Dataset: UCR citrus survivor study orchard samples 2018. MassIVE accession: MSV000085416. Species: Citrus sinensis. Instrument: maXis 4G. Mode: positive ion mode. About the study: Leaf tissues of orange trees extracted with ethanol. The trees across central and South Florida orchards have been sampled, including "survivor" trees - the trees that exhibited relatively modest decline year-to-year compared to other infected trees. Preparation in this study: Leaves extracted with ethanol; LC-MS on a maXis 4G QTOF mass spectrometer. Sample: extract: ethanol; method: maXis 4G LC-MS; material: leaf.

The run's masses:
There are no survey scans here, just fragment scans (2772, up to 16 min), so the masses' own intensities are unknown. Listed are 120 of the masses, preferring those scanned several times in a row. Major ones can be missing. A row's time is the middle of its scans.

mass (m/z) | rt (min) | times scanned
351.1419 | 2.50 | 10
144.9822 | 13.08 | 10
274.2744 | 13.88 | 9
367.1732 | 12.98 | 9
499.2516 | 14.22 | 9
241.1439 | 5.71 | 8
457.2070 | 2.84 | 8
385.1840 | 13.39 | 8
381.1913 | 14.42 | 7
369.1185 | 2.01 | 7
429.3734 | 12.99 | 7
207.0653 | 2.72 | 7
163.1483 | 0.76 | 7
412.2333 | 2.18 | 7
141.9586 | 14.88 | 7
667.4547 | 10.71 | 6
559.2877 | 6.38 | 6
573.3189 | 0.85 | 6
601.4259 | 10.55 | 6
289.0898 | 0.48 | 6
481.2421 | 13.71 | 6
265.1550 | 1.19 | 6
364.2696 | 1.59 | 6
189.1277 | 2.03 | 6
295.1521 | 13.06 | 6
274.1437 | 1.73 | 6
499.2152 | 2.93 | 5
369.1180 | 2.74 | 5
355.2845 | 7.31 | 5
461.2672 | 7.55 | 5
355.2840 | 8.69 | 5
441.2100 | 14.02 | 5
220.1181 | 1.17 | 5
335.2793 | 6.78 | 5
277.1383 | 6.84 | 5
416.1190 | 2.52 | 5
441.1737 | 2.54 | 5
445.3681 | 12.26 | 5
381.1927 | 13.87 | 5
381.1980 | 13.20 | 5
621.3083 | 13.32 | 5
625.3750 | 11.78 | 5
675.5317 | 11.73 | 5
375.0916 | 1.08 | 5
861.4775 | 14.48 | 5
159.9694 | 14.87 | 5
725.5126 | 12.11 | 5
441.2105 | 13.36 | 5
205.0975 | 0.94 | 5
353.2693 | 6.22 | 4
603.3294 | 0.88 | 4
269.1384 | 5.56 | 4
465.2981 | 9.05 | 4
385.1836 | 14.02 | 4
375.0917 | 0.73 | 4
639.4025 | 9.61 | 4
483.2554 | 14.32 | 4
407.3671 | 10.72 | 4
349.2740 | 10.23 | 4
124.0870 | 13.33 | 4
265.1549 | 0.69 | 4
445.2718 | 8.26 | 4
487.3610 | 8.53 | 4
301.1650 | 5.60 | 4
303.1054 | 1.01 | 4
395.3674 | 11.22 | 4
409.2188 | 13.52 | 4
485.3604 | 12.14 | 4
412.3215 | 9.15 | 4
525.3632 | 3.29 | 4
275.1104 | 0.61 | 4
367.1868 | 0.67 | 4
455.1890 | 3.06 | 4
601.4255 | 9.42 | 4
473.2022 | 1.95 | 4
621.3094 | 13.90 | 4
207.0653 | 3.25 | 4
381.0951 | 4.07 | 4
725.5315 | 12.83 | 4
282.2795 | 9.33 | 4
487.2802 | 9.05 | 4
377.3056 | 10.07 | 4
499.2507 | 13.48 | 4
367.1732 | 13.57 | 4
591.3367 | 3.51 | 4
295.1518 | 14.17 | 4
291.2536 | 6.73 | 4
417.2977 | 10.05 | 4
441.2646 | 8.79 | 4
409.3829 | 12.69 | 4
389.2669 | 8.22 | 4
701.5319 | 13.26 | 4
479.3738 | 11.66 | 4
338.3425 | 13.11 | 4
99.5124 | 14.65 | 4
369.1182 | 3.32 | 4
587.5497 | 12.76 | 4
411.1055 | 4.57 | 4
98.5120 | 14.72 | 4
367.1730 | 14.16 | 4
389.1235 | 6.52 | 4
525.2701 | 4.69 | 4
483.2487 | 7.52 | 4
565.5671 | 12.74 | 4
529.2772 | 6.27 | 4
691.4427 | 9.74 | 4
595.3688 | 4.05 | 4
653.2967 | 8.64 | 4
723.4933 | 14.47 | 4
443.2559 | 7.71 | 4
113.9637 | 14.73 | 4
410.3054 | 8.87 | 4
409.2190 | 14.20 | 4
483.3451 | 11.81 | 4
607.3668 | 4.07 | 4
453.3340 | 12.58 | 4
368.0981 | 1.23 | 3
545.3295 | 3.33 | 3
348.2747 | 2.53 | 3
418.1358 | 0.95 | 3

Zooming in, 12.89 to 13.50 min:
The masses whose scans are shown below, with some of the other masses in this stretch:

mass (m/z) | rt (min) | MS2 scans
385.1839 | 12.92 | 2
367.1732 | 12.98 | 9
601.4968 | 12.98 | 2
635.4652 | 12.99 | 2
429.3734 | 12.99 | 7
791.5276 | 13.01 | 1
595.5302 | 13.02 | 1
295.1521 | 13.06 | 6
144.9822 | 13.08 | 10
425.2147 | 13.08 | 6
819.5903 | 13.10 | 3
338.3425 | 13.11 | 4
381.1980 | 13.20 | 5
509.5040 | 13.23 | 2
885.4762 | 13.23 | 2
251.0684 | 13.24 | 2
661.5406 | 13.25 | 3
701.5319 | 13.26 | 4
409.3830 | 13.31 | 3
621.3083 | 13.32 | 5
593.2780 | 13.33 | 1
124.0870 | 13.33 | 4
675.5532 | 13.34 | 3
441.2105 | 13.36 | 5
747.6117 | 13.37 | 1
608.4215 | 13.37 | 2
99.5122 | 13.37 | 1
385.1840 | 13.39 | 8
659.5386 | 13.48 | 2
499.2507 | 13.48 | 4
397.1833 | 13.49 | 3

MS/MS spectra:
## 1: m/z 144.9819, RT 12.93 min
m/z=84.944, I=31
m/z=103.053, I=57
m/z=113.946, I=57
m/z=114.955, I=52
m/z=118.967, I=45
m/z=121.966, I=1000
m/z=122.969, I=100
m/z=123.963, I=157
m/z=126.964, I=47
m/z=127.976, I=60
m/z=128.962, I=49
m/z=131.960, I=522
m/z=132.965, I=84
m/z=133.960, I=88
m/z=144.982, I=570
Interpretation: Likely inorganic or metal-containing ion. (p = 0.80)

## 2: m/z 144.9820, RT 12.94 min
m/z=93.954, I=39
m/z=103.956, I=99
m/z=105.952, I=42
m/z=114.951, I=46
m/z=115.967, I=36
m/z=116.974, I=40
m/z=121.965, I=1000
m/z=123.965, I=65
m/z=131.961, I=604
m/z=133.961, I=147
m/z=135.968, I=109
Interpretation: Likely inorganic or metal-containing ion. (p = 0.80)

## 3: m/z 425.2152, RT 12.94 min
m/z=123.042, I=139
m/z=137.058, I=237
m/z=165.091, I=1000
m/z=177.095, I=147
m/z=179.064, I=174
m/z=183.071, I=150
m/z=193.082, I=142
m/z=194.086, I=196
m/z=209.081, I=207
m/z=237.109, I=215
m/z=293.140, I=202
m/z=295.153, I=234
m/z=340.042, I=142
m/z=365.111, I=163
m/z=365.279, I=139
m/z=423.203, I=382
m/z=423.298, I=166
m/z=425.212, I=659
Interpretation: Best ion formula, uncertain: C20H34NaO8+. A better scan would help confirm this.

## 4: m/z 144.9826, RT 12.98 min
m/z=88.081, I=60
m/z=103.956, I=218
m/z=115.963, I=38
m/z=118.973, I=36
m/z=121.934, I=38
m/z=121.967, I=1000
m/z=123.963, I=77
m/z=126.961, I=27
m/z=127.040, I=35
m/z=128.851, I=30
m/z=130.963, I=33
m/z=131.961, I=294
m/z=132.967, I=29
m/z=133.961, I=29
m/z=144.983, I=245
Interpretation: Likely inorganic or metal-containing ion. (p = 0.80)

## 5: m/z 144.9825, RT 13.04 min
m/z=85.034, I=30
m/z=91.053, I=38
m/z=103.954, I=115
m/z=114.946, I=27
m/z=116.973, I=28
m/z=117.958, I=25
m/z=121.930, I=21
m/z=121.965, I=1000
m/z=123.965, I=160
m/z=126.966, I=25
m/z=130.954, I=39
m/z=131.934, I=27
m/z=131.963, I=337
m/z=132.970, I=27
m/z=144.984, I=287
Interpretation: Likely inorganic or metal-containing ion. (p = 0.80)

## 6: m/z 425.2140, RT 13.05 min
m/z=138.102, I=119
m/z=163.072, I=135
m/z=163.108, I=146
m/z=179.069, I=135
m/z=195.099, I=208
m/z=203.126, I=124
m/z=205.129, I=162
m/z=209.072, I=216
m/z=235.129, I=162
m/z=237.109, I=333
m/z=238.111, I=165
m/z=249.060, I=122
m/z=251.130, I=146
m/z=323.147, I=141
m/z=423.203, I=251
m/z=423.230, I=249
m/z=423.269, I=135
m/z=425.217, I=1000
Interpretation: Best ion formula, uncertain: C20H34NaO8+. A better scan would help confirm this.

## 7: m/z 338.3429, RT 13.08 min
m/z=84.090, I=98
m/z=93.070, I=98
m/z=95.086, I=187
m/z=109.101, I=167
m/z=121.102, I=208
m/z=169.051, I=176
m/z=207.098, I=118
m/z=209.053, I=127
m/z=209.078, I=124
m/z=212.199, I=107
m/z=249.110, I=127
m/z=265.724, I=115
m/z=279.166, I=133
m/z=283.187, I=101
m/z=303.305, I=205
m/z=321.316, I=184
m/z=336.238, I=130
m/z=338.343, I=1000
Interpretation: Best ion formula, uncertain: C22H44NO+. A better scan would help confirm this.

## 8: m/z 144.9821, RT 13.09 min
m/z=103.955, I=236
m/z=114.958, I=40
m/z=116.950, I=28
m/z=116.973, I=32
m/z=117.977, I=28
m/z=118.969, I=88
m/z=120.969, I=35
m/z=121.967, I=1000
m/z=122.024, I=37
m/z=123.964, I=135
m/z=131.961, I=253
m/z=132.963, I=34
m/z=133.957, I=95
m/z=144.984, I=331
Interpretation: Likely inorganic or metal-containing ion. (p = 0.80)

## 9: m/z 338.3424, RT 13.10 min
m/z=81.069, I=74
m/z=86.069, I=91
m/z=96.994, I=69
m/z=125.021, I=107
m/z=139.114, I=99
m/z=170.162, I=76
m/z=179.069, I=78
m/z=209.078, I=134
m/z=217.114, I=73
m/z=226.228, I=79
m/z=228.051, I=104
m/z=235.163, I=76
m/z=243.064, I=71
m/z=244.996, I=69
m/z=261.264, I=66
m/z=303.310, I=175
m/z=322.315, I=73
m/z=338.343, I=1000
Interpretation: Best ion formula, uncertain: C22H44NO+. A better scan would help confirm this.

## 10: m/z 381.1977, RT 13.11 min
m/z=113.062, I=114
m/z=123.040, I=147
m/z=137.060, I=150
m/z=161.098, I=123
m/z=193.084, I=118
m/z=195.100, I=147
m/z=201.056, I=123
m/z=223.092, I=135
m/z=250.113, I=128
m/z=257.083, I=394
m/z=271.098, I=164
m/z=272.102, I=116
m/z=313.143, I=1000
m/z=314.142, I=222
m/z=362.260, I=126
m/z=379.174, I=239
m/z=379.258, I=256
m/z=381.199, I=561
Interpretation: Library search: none. No confident formula. Low-mass fragments fit 137.060 C8H9O2+.

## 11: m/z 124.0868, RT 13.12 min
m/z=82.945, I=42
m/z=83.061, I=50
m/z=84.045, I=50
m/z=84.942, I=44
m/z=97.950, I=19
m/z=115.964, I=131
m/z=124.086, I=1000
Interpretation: Composition C6H10N3+; not identified further. A better scan would help confirm this.

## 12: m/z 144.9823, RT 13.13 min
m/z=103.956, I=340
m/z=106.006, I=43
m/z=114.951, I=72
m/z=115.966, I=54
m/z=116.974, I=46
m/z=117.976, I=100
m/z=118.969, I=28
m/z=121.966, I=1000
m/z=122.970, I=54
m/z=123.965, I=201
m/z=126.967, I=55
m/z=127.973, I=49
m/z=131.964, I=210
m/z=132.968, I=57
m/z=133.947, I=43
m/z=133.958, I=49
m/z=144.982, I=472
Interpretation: Likely inorganic or metal-containing ion. (p = 0.80)

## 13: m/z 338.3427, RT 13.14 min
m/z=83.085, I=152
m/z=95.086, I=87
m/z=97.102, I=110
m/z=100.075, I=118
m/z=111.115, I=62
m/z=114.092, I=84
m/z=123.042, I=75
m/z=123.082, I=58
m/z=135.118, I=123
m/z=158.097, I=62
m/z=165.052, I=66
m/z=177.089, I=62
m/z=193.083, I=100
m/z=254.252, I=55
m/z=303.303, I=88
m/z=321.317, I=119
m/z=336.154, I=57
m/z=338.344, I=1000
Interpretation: A weak lead: FA 22:1 amide, C22H43NO, [M+H]+.

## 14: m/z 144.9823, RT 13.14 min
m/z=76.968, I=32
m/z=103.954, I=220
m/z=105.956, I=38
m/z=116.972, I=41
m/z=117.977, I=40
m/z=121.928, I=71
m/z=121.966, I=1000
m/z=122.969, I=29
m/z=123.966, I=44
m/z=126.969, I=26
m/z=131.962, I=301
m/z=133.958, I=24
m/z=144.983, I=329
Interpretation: Likely inorganic or metal-containing ion. (p = 0.80)

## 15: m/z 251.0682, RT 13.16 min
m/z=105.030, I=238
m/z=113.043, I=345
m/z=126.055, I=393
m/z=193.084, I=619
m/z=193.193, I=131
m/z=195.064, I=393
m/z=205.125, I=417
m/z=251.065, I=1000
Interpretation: Composition C14H12NaO3+; not identified further. This ion alone may not settle the call.

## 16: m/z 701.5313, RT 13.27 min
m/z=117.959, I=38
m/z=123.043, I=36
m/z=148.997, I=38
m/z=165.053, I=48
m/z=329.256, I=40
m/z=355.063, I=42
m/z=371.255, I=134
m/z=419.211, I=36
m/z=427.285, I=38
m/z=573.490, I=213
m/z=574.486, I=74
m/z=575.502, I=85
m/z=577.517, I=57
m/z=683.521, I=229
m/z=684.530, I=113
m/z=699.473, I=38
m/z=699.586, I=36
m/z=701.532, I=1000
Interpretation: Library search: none. No confident formula. Losses from the precursor: H2O to 683.521.

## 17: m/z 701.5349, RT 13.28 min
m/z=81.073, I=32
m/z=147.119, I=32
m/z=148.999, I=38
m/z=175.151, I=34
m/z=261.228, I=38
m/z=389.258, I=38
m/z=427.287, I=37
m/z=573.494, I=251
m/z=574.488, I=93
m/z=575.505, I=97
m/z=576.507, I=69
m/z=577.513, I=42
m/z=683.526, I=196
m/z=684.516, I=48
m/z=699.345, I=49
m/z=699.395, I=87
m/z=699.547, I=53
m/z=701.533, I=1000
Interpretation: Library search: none. No confident formula.

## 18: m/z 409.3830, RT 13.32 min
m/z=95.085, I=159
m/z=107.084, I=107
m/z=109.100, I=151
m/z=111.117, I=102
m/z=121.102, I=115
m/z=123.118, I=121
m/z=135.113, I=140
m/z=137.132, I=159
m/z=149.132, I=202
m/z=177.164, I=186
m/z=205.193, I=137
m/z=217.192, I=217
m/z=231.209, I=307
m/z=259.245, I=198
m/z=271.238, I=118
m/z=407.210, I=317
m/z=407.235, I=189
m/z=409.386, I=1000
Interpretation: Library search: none. No confident formula. Low-mass fragments fit 149.132 C11H17+, 137.132 C10H17+, 111.117 C8H15+, 95.085 C7H11+.

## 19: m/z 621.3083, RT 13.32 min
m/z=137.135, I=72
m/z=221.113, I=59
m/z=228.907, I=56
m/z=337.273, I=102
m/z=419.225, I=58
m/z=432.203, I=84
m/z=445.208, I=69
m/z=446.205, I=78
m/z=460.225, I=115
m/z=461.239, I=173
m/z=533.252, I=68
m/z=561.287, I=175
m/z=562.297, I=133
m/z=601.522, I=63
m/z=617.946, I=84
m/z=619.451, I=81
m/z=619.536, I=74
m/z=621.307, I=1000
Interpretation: Best ion formula, uncertain: C37H41N4O5+. A better scan would help confirm this.

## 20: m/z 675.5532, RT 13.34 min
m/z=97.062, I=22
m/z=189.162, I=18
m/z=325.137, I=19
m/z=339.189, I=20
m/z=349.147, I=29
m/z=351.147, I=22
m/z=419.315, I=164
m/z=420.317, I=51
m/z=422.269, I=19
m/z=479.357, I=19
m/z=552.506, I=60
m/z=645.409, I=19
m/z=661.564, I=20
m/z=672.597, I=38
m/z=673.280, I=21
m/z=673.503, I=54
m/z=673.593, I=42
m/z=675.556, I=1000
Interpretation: Best ion formula, uncertain: C40H76NaO6+.

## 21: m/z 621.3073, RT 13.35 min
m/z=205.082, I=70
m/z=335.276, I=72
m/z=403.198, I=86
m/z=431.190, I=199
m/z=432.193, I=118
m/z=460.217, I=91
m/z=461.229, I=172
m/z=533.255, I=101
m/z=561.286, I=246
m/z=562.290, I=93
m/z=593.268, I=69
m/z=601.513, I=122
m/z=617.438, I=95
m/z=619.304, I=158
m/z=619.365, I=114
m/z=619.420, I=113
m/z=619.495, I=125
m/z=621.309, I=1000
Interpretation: Best ion formula, uncertain: C37H41N4O5+.

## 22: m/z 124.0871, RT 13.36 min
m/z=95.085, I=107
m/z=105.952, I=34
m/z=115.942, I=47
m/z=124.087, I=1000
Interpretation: Best ion formula, uncertain: C6H10N3+.

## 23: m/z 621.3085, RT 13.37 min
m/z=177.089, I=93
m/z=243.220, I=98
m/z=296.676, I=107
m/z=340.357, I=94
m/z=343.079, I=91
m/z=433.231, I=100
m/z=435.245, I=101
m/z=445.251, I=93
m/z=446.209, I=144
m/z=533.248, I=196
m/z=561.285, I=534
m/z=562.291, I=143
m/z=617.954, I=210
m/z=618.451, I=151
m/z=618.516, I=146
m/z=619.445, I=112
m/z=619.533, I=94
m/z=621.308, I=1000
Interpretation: Best ion formula, uncertain: C37H41N4O5+. A better scan would help confirm this.

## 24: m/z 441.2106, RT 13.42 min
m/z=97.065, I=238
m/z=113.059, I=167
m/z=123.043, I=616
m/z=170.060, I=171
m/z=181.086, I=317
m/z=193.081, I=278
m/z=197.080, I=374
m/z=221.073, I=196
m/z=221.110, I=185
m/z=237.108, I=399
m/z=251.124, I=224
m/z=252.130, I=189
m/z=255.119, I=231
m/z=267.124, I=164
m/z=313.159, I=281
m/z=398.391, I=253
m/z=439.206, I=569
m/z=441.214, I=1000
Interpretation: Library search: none. No confident formula. Low-mass fragments fit 97.065 C6H9O+.

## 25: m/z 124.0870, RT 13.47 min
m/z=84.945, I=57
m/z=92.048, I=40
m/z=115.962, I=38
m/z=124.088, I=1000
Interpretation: Best ion formula, uncertain: C6H10N3+.

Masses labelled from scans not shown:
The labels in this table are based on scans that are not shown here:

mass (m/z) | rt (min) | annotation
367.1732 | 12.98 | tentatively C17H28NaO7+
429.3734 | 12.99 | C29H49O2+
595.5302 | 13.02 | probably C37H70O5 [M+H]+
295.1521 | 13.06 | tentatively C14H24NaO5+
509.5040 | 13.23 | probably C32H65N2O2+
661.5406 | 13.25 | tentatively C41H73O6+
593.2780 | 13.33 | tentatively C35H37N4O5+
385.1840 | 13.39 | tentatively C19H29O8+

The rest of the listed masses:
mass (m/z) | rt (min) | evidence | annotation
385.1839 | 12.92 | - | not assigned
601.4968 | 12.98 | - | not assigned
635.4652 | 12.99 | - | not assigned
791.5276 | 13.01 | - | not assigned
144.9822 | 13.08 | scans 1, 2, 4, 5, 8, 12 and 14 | probably an inorganic or metal-containing ion
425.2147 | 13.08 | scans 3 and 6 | tentatively C20H34NaO8+
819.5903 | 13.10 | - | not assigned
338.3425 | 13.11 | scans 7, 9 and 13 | tentatively FA 22:1 amide, C22H43NO [M+H]+, usually a lab contaminant
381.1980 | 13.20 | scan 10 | not assigned
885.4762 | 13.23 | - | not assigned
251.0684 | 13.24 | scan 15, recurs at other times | probably C14H12NaO3+ (perhaps background, or a peak's tail)
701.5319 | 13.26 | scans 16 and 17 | not assigned
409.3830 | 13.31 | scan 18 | not assigned
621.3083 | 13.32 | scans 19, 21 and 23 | tentatively C37H41N4O5+
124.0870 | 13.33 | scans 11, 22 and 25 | probably C6H10N3+
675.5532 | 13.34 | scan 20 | tentatively C40H76NaO6+
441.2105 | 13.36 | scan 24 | not assigned
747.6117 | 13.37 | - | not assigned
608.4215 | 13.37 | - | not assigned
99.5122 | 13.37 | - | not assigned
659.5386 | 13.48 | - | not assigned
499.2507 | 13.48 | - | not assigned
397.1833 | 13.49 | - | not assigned